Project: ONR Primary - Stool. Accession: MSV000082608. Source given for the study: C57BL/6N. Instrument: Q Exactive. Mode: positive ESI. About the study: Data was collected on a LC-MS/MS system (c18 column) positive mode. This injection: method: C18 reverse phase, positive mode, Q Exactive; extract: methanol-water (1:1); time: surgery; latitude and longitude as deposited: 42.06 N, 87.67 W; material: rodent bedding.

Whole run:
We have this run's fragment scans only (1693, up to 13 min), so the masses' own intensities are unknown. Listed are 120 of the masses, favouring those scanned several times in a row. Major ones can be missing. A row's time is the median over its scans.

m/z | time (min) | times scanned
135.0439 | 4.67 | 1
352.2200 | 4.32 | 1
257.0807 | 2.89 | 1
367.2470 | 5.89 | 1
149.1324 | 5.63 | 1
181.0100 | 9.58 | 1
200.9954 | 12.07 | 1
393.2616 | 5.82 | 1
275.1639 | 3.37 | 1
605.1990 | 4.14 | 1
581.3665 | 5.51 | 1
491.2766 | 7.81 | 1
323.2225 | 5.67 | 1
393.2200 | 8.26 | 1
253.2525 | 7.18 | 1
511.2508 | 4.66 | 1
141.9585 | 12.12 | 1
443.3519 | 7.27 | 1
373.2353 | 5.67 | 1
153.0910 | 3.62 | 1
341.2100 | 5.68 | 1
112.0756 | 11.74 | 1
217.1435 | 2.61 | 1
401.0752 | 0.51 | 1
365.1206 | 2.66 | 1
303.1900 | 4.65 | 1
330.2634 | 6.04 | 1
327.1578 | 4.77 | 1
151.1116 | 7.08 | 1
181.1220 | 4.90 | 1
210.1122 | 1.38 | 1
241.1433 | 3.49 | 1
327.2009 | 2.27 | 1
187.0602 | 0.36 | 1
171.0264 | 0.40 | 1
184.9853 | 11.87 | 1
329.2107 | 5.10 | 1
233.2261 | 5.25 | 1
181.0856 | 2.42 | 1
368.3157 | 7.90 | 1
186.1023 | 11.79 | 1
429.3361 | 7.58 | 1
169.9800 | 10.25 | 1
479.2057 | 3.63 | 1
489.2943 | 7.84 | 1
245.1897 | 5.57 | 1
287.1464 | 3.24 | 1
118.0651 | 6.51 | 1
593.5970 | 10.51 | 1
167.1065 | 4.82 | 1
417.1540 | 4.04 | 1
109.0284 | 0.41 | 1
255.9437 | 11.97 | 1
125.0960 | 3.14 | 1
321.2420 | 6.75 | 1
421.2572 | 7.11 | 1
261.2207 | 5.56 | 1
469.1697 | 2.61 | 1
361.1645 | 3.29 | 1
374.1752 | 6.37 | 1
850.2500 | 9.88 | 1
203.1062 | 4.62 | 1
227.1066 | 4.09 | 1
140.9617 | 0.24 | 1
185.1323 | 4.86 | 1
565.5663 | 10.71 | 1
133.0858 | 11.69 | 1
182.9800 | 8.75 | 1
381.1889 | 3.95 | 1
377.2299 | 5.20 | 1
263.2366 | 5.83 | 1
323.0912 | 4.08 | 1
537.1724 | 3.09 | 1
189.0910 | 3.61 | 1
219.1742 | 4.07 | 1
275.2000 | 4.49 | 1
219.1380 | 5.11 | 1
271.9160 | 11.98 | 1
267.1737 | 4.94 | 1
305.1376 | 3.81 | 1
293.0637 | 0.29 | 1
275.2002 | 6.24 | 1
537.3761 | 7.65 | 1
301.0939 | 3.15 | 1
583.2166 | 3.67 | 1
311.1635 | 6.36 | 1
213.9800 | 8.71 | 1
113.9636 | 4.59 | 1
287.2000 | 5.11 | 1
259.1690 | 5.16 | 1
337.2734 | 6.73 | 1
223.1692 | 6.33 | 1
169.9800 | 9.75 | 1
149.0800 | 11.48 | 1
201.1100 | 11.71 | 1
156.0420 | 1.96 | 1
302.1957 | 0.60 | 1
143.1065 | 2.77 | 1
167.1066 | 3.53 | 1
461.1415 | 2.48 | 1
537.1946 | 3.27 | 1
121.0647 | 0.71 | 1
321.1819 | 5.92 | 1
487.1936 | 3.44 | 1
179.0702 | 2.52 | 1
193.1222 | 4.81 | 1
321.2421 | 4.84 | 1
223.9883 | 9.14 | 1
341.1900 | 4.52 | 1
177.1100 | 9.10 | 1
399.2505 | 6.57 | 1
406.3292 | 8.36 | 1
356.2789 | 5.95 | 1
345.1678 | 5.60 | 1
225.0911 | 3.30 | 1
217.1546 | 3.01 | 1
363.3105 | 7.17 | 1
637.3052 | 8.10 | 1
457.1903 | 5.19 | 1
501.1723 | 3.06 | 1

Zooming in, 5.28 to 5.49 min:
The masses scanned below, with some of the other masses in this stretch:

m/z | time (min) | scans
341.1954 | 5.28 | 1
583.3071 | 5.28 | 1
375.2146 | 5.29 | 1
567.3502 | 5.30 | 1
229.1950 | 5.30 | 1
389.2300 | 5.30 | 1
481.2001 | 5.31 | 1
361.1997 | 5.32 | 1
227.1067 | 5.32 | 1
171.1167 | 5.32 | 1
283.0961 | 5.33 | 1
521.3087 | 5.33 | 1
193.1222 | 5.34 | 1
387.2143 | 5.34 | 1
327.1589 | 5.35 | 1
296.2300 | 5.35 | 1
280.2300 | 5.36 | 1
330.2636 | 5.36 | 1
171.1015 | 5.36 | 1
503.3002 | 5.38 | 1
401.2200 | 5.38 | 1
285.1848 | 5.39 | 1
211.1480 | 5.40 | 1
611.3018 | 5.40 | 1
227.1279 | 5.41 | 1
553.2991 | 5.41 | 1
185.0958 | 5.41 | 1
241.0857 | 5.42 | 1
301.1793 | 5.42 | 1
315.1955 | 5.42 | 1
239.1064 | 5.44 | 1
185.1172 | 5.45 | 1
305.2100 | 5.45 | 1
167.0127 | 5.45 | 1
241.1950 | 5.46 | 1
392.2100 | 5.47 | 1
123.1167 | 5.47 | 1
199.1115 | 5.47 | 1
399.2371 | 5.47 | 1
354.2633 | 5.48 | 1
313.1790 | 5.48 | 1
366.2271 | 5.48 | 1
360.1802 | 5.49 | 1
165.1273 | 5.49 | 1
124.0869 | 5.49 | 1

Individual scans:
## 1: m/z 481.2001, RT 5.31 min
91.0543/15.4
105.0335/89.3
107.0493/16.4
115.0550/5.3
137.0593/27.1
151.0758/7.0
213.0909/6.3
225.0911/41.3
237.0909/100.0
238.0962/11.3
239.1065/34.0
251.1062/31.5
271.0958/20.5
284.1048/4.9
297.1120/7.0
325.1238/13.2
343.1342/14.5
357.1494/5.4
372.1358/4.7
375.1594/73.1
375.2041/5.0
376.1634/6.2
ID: C31H29O5+; most likely C31H28O5 as [M+H]+. No structure assigned.
Assigned peaks: m/z 375.1594 C24H23O4+ | m/z 357.1494 C24H21O3+ | m/z 297.1120 C18H17O4+ | m/z 271.0958 C16H15O4+ | m/z 251.1062 C17H15O2+ | m/z 239.1065 C16H15O2+ | m/z 237.0909 C16H13O2+ | m/z 225.0911 C15H13O2+ | m/z 213.0909 C14H13O2+ | m/z 151.0758 C9H11O2+ | m/z 137.0593 C8H9O2+ | m/z 115.0550 C9H7+ | m/z 107.0493 C7H7O+ | m/z 105.0335 C7H5O+ | m/z 91.0543 C7H7+

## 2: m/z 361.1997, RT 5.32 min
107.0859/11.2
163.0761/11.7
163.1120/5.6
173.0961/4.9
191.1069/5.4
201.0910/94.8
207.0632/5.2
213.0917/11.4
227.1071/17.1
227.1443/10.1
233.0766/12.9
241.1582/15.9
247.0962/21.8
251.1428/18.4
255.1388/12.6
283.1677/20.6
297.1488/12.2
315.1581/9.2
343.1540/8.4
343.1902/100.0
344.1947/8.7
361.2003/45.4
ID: Ion formula probably C21H29O5+.
Assigned peaks: m/z 361.2003 C21H29O5+ precursor | m/z 343.1902 C21H27O4+ | m/z 315.1581 C19H23O4+ | m/z 297.1488 C19H21O3+ | m/z 255.1388 C17H19O2+ | m/z 251.1428 C18H19O+ | m/z 247.0962 C14H15O4+ | m/z 241.1582 C17H21O+ | m/z 227.1071 C15H15O2+ | m/z 213.0917 C14H13O2+ | m/z 201.0910 C13H13O2+ | m/z 191.1069 C12H15O2+ | m/z 173.0961 C12H13O+ | m/z 163.1120 C11H15O+ | m/z 163.0761 C10H11O2+ | m/z 107.0859 C8H11+

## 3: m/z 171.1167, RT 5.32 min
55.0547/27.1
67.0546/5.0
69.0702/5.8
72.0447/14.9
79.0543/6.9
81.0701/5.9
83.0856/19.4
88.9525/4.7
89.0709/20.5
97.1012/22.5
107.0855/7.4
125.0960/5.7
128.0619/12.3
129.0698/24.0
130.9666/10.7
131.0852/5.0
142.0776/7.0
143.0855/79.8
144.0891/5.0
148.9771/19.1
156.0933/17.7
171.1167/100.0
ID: Ion formula C13H15+; adduct and structure open.
Assigned peaks: m/z 171.1167 C13H15+ precursor | m/z 156.0933 C12H12+• | m/z 143.0855 C11H11+ | m/z 131.0852 C10H11+ | m/z 129.0698 C10H9+ | m/z 128.0619 C10H8+• | m/z 107.0855 C8H11+ | m/z 83.0856 C6H11+ | m/z 81.0701 C6H9+ | m/z 79.0543 C6H7+ | m/z 69.0702 C5H9+ | m/z 67.0546 C5H7+ | m/z 55.0547 C4H7+

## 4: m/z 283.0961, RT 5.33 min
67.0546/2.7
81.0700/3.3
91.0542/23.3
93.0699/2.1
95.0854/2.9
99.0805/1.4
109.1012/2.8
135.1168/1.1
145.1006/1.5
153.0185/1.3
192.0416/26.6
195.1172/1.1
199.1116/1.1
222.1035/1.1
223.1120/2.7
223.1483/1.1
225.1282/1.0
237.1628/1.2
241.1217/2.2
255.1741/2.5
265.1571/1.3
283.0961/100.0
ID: Ion formula C17H15O4+; adduct and structure open.
Assigned peaks: m/z 283.0961 C17H15O4+ precursor | m/z 192.0416 C10H8O4+• | m/z 153.0185 C7H5O4+ | m/z 93.0699 C7H9+ | m/z 91.0542 C7H7+ | m/z 81.0700 C6H9+ | m/z 67.0546 C5H7+

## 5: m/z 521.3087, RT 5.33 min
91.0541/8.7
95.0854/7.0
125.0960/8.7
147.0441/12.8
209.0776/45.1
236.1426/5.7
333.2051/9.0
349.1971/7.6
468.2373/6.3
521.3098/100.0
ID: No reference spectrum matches. Formula: undetermined. By mass alone: 125.0960 C8H13O+, 95.0854 C7H11+, 91.0541 C7H7+. Commonly read as 91.0541 (benzyl or tropylium), though other structures fit.

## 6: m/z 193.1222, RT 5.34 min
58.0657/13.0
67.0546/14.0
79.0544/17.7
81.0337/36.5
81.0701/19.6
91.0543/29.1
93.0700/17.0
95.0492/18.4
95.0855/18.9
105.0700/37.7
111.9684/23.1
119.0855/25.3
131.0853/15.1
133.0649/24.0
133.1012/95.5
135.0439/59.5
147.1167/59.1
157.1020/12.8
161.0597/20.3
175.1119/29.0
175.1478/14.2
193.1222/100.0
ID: Ion formula C12H17O2+; adduct and structure open.
Assigned peaks: m/z 193.1222 C12H17O2+ precursor | m/z 175.1119 C12H15O+ | m/z 157.1020 C12H13+ | m/z 147.1167 C11H15+ | m/z 135.0439 C8H7O2+ | m/z 133.1012 C10H13+ | m/z 133.0649 C9H9O+ | m/z 131.0853 C10H11+ | m/z 119.0855 C9H11+ | m/z 105.0700 C8H9+ | m/z 95.0855 C7H11+ | m/z 95.0492 C6H7O+ | m/z 93.0700 C7H9+ | m/z 91.0543 C7H7+ | m/z 81.0701 C6H9+ | m/z 81.0337 C5H5O+ | m/z 79.0544 C6H7+ | m/z 67.0546 C5H7+

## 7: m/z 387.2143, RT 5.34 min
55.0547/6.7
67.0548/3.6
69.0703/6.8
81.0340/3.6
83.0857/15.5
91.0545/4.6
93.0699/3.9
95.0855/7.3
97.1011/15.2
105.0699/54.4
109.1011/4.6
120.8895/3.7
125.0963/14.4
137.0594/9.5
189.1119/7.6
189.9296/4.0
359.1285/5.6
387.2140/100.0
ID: Ion formula probably C21H32NaO5+. This ion alone may not settle the call.
Assigned peaks: m/z 387.2140 C21H32NaO5+ precursor | m/z 189.1119 C9H17O4+ | m/z 137.0594 C8H9O2+ | m/z 125.0963 C8H13O+ | m/z 109.1011 C8H13+ | m/z 105.0699 C8H9+ | m/z 97.1011 C7H13+ | m/z 95.0855 C7H11+ | m/z 93.0699 C7H9+ | m/z 91.0545 C7H7+ | m/z 83.0857 C6H11+ | m/z 81.0340 C5H5O+ | m/z 69.0703 C5H9+ | m/z 67.0548 C5H7+ | m/z 55.0547 C4H7+

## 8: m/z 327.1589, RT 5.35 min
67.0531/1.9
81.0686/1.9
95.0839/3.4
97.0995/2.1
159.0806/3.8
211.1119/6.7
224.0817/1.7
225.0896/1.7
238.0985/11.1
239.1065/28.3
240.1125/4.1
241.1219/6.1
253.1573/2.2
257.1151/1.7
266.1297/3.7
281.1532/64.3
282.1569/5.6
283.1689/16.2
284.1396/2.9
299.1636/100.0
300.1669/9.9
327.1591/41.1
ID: Ion formula C20H23O4+; adduct and structure open.
Assigned peaks: m/z 327.1591 C20H23O4+ precursor | m/z 299.1636 C19H23O3+ | m/z 283.1689 C19H23O2+ | m/z 281.1532 C19H21O2+ | m/z 241.1219 C16H17O2+ | m/z 239.1065 C16H15O2+ | m/z 238.0985 C16H14O2+• | m/z 211.1119 C15H15O+

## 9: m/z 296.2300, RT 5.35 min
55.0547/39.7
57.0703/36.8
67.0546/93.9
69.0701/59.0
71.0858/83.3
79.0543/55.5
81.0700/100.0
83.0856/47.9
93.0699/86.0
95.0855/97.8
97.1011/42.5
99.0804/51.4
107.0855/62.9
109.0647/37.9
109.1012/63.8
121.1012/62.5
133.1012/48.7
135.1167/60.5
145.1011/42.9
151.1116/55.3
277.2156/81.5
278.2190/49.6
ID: Tentatively the lipid FA 18:3;O (C18H30O3, [M+H]+). What was isolated is the M+1 isotope of that ion.

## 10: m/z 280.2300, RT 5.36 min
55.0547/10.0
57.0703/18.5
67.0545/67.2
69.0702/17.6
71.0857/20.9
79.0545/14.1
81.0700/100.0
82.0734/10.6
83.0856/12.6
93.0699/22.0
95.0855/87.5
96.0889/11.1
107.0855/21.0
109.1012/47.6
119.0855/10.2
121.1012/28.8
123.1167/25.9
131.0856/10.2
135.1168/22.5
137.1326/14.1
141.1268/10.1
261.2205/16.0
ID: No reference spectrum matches. Formula: undetermined. By mass alone: 79.0545 C6H7+, 71.0857 C5H11+, 69.0702 C5H9+, 67.0545 C5H7+, 57.0703 C4H9+, 55.0547 C4H7+.

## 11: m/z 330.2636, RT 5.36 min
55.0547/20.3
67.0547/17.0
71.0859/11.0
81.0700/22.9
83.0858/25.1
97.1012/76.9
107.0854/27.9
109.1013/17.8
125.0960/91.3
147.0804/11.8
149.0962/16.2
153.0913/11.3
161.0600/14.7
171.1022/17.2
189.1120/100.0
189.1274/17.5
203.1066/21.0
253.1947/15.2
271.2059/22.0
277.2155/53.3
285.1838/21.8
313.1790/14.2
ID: C18H36NO4+; most likely C18H32O4 as [M+NH4]+. No structure assigned.
Assigned peaks: m/z 277.2155 C18H29O2+ | m/z 189.1120 C9H17O4+ | m/z 171.1022 C9H15O3+ | m/z 153.0913 C9H13O2+ | m/z 149.0962 C10H13O+ | m/z 147.0804 C10H11O+ | m/z 125.0960 C8H13O+ | m/z 109.1013 C8H13+ | m/z 107.0854 C8H11+ | m/z 97.1012 C7H13+ | m/z 83.0858 C6H11+ | m/z 81.0700 C6H9+ | m/z 71.0859 C5H11+ | m/z 67.0547 C5H7+ | m/z 55.0547 C4H7+

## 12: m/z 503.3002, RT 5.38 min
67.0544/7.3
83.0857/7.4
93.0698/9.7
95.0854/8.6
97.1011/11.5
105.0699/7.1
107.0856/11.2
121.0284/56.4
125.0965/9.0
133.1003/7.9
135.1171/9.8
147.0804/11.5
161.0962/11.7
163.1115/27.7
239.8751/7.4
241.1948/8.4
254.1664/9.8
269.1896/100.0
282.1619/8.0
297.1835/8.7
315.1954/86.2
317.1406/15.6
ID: C29H43O7+; most likely C29H42O7 as [M+H]+. No structure assigned.
Assigned peaks: m/z 315.1954 C20H27O3+ | m/z 269.1896 C19H25O+ | m/z 241.1948 C18H25+ | m/z 163.1115 C11H15O+ | m/z 161.0962 C11H13O+ | m/z 147.0804 C10H11O+ | m/z 135.1171 C10H15+ | m/z 133.1003 C10H13+ | m/z 125.0965 C8H13O+ | m/z 121.0284 C7H5O2+ | m/z 107.0856 C8H11+ | m/z 105.0699 C8H9+ | m/z 97.1011 C7H13+ | m/z 95.0854 C7H11+ | m/z 93.0698 C7H9+ | m/z 83.0857 C6H11+ | m/z 67.0544 C5H7+
Candidates for C29H42O7 [M+H]+, with the chance of each: 13% CC(C)C1=CC2CC3(C=O)C4CCC(C)C4CC2(COC2CC4OC(C)(C)OC4C(C)O2)C13C(=O)O | 7% CC(C)C1=CC2CC3(C=O)C4CCC(C)C4CC2(COC2OC(C)C4OCC(C)C4C2O)C13C(=O)O | 4% CCCOC1C(C)OC(OCC23CC4C(C)CCC4C4(C=O)CC2C=C(C(C)C)C43C(=O)O)C2OC12 | 76% something else

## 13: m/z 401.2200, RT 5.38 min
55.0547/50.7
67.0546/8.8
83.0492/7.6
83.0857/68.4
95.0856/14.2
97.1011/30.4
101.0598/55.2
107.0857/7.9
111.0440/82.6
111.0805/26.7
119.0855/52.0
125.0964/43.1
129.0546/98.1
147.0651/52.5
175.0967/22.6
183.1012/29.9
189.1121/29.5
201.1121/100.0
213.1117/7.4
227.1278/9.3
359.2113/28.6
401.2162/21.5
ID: Possibly a dimer of the ion at 201.1121. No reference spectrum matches. Formula: undetermined. By mass alone: 147.0651 C6H11O4+, 129.0546 C6H9O3+, 125.0964 C8H13O+, 119.0855 C9H11+, 111.0805 C7H11O+, 111.0440 C6H7O2+, 107.0857 C8H11+, 101.0598 C5H9O2+, 97.1011 C7H13+, 95.0856 C7H11+, 83.0857 C6H11+, 83.0492 C5H7O+, 67.0546 C5H7+, 55.0547 C4H7+.

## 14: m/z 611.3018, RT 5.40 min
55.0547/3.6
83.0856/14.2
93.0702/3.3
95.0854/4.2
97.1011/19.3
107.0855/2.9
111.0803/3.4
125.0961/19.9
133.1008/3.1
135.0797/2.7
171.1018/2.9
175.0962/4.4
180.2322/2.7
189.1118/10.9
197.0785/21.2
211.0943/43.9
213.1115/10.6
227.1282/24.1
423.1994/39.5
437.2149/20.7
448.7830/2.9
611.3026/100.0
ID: Ion formula probably C29H48NaO12+.
Assigned peaks: m/z 611.3026 C29H48NaO12+ precursor | m/z 437.2149 C21H34NaO8+ | m/z 423.1994 C20H32NaO8+ | m/z 227.1282 C12H19O4+ | m/z 213.1115 C11H17O4+ | m/z 211.0943 C9H16NaO4+ | m/z 197.0785 C8H14NaO4+ | m/z 189.1118 C9H17O4+ | m/z 175.0962 C8H15O4+ | m/z 171.1018 C9H15O3+ | m/z 135.0797 C9H11O+ | m/z 133.1008 C10H13+ | m/z 125.0961 C8H13O+ | m/z 111.0803 C7H11O+ | m/z 107.0855 C8H11+ | m/z 97.1011 C7H13+ | m/z 95.0854 C7H11+ | m/z 93.0702 C7H9+ | m/z 83.0856 C6H11+ | m/z 55.0547 C4H7+

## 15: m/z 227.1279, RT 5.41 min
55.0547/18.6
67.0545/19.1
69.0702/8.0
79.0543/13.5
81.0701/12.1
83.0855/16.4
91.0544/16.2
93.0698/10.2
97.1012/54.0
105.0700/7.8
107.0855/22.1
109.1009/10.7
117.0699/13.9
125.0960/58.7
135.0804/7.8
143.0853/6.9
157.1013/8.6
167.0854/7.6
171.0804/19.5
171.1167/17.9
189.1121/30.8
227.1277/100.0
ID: Ion formula C12H19O4+; adduct and structure open.
Assigned peaks: m/z 227.1277 C12H19O4+ precursor | m/z 189.1121 C9H17O4+ | m/z 143.0853 C11H11+ | m/z 135.0804 C9H11O+ | m/z 125.0960 C8H13O+ | m/z 117.0699 C9H9+ | m/z 109.1009 C8H13+ | m/z 107.0855 C8H11+ | m/z 105.0700 C8H9+ | m/z 97.1012 C7H13+ | m/z 93.0698 C7H9+ | m/z 91.0544 C7H7+ | m/z 83.0855 C6H11+ | m/z 81.0701 C6H9+ | m/z 79.0543 C6H7+ | m/z 69.0702 C5H9+ | m/z 67.0545 C5H7+ | m/z 55.0547 C4H7+

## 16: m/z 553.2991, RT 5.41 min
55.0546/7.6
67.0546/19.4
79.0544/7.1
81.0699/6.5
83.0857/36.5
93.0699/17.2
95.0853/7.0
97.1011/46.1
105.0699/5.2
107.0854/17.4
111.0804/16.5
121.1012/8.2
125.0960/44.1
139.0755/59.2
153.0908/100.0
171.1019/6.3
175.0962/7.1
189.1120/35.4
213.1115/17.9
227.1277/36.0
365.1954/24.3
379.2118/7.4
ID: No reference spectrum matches. Ranked ion formulas (unconfirmed): C29H45O10+, score 0.49. By mass alone: 171.1019 C9H15O3+, 139.0755 C8H11O2+, 125.0960 C8H13O+, 121.1012 C9H13+, 111.0804 C7H11O+, 107.0854 C8H11+, 105.0699 C8H9+, 97.1011 C7H13+, 95.0853 C7H11+, 93.0699 C7H9+, 83.0857 C6H11+, 81.0699 C6H9+, 79.0544 C6H7+, 67.0546 C5H7+, 55.0546 C4H7+.

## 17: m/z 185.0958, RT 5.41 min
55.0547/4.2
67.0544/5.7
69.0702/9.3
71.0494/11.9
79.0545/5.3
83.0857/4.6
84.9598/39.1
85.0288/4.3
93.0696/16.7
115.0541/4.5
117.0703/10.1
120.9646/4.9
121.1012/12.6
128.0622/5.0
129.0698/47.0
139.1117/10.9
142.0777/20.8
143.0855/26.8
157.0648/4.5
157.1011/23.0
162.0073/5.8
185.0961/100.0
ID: Ion formula probably C13H13O+. This ion alone may not settle the call.
Assigned peaks: m/z 185.0961 C13H13O+ precursor | m/z 157.1011 C12H13+ | m/z 157.0648 C11H9O+ | m/z 143.0855 C11H11+ | m/z 142.0777 C11H10+• | m/z 129.0698 C10H9+ | m/z 128.0622 C10H8+• | m/z 117.0703 C9H9+ | m/z 115.0541 C9H7+ | m/z 93.0696 C7H9+ | m/z 79.0545 C6H7+ | m/z 71.0494 C4H7O+ | m/z 69.0702 C5H9+ | m/z 67.0544 C5H7+ | m/z 55.0547 C4H7+

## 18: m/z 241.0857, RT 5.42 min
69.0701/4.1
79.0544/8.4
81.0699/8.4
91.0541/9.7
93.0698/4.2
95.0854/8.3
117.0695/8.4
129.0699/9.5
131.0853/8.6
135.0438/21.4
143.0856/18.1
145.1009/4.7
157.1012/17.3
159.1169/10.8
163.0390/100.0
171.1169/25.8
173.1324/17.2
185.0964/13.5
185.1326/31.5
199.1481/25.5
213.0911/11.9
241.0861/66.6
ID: Ion formula C15H13O3+; adduct and structure open. Possibly formed in the source.
Assigned peaks: m/z 241.0861 C15H13O3+ precursor | m/z 213.0911 C14H13O2+ | m/z 185.0964 C13H13O+ | m/z 163.0390 C9H7O3+ | m/z 157.1012 C12H13+ | m/z 143.0856 C11H11+ | m/z 135.0438 C8H7O2+ | m/z 129.0699 C10H9+ | m/z 117.0695 C9H9+ | m/z 93.0698 C7H9+ | m/z 91.0541 C7H7+ | m/z 79.0544 C6H7+

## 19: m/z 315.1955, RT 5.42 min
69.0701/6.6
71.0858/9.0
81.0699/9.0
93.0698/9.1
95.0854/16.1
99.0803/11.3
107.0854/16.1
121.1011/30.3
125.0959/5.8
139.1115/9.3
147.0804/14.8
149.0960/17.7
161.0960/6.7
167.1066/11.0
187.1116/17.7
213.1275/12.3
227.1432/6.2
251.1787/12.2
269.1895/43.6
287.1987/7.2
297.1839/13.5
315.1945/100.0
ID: Level 3: related to the [M+H-H2O]+ ion of 7-hydroxy-1,4a-dimethyl-9-oxo-7-propan-2-yl-2,3,4,4b,5,6,10,10a-octahydrophenanthrene-1-carboxylic acid, CC(C)C1(O)C=C2C(=O)CC3C(C)(C(=O)O)CCCC3(C)C2CC1, with -H2 (-2.0157 Da). Ion formula C20H27O3+. The formula is firmer than the structure.
Assigned peaks: m/z 315.1945 C20H27O3+ precursor | m/z 297.1839 C20H25O2+ | m/z 269.1895 C19H25O+ | m/z 251.1787 C19H23+ | m/z 227.1432 C16H19O+ | m/z 213.1275 C15H17O+ | m/z 187.1116 C13H15O+ | m/z 161.0960 C11H13O+ | m/z 149.0960 C10H13O+ | m/z 147.0804 C10H11O+ | m/z 139.1115 C9H15O+ | m/z 125.0959 C8H13O+ | m/z 121.1011 C9H13+ | m/z 107.0854 C8H11+ | m/z 95.0854 C7H11+ | m/z 93.0698 C7H9+ | m/z 81.0699 C6H9+

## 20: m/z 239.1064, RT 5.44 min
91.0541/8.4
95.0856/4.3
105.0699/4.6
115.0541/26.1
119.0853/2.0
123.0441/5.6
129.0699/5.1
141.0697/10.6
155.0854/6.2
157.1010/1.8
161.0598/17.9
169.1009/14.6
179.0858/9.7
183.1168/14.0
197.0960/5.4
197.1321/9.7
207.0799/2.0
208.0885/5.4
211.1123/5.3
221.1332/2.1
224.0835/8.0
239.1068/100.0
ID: Ion formula C16H15O2+; adduct and structure open.
Assigned peaks: m/z 239.1068 C16H15O2+ precursor | m/z 224.0835 C15H12O2+• | m/z 211.1123 C15H15O+ | m/z 208.0885 C15H12O+• | m/z 207.0799 C15H11O+ | m/z 197.0960 C14H13O+ | m/z 183.1168 C14H15+ | m/z 179.0858 C14H11+ | m/z 169.1009 C13H13+ | m/z 161.0598 C10H9O2+ | m/z 157.1010 C12H13+ | m/z 155.0854 C12H11+ | m/z 141.0697 C11H9+ | m/z 129.0699 C10H9+ | m/z 123.0441 C7H7O2+ | m/z 119.0853 C9H11+ | m/z 115.0541 C9H7+ | m/z 105.0699 C8H9+ | m/z 91.0541 C7H7+

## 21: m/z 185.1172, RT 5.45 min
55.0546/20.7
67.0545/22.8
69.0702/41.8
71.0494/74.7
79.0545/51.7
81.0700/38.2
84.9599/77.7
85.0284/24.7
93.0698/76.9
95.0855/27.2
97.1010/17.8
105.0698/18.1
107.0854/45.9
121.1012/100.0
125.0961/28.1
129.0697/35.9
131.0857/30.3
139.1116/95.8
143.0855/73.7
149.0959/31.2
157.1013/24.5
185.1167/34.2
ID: C10H17O3+; most likely C10H16O3 as [M+H]+. No structure assigned.
Assigned peaks: m/z 185.1167 C10H17O3+ precursor | m/z 149.0959 C10H13O+ | m/z 139.1116 C9H15O+ | m/z 131.0857 C10H11+ | m/z 125.0961 C8H13O+ | m/z 121.1012 C9H13+ | m/z 107.0854 C8H11+ | m/z 105.0698 C8H9+ | m/z 97.1010 C7H13+ | m/z 95.0855 C7H11+ | m/z 93.0698 C7H9+ | m/z 85.0284 C4H5O2+ | m/z 81.0700 C6H9+ | m/z 79.0545 C6H7+ | m/z 71.0494 C4H7O+ | m/z 69.0702 C5H9+ | m/z 67.0545 C5H7+ | m/z 55.0546 C4H7+
Candidates, with the chance of each: 7% Sebacic acid, O=C(O)CCCCCCCCC(=O)O as [M+H-H2O]+ | 7% oxacycloundecane-2,3-dione, O=C1CCCCCCCCOC1=O as [M+H]+ | 5% 9-methyloxecane-2,8-dione, CC1COC(=O)CCCCCC1=O as [M+H]+ | 4% oxacycloundecane-2,11-dione, O=C1CCCCCCCCC(=O)O1 as [M+H]+ | 3% 3-pentyloxane-2,6-dione, CCCCCC1CCC(=O)OC1=O as [M+H]+ | 74% something else

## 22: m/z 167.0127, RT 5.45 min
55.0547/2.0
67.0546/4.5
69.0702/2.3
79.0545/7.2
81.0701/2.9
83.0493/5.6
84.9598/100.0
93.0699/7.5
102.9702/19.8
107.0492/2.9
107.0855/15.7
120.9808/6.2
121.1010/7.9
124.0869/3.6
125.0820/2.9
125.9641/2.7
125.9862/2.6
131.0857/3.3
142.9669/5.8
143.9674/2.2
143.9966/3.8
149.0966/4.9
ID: Reads as inorganic or metal-containing ion. This scan alone may not settle the call.

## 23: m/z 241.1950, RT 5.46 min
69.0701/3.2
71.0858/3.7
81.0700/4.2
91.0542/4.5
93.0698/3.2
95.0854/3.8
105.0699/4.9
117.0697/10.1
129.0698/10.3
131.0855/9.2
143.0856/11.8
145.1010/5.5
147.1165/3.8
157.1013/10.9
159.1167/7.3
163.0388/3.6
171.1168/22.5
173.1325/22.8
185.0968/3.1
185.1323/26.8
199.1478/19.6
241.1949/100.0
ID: Ion formula C18H25+; adduct and structure open.
Assigned peaks: m/z 241.1949 C18H25+ precursor | m/z 199.1478 C15H19+ | m/z 185.1323 C14H17+ | m/z 173.1325 C13H17+ | m/z 171.1168 C13H15+ | m/z 159.1167 C12H15+ | m/z 157.1013 C12H13+ | m/z 147.1165 C11H15+ | m/z 145.1010 C11H13+ | m/z 143.0856 C11H11+ | m/z 131.0855 C10H11+ | m/z 129.0698 C10H9+ | m/z 117.0697 C9H9+ | m/z 105.0699 C8H9+ | m/z 95.0854 C7H11+ | m/z 93.0698 C7H9+ | m/z 91.0542 C7H7+ | m/z 81.0700 C6H9+ | m/z 71.0858 C5H11+ | m/z 69.0701 C5H9+

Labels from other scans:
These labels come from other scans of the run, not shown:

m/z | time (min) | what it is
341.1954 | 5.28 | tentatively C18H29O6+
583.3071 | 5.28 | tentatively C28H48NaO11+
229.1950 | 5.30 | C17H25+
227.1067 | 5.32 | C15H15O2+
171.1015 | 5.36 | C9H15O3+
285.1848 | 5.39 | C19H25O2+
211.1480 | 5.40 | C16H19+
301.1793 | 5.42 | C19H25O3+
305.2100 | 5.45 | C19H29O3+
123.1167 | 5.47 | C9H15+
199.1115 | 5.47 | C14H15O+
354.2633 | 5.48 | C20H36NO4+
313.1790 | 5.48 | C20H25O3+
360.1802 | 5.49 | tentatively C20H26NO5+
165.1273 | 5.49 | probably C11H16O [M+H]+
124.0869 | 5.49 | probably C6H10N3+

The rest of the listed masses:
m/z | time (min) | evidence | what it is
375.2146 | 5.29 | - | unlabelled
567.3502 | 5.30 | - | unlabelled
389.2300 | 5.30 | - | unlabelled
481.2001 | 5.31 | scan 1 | probably C31H28O5 [M+H]+
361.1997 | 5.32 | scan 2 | tentatively C21H29O5+
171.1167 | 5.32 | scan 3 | C13H15+
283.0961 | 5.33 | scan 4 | C17H15O4+
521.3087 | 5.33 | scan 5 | unlabelled
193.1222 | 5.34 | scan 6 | C12H17O2+
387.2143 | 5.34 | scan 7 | tentatively C21H32NaO5+
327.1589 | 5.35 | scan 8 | C20H23O4+
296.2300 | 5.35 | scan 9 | perhaps an isotope peak of C18H31O3+
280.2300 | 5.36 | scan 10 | unlabelled
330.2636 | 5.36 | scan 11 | probably C18H32O4 [M+NH4]+
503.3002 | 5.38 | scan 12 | probably C29H42O7 [M+H]+
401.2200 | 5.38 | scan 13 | unlabelled
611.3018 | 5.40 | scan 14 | tentatively C29H48NaO12+
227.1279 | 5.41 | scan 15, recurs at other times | C12H19O4+ (perhaps background, or a peak's tail)
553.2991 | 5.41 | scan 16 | unlabelled
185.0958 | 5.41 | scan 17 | tentatively C13H13O+
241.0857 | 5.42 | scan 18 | C15H13O3+
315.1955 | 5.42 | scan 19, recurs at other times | C20H27O3+ (perhaps background, or a peak's tail)
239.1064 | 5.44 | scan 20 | C16H15O2+
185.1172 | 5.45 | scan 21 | probably C10H16O3 [M+H]+
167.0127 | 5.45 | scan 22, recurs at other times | probably an inorganic or metal-containing ion (perhaps background, or a peak's tail)
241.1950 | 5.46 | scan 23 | C18H25+
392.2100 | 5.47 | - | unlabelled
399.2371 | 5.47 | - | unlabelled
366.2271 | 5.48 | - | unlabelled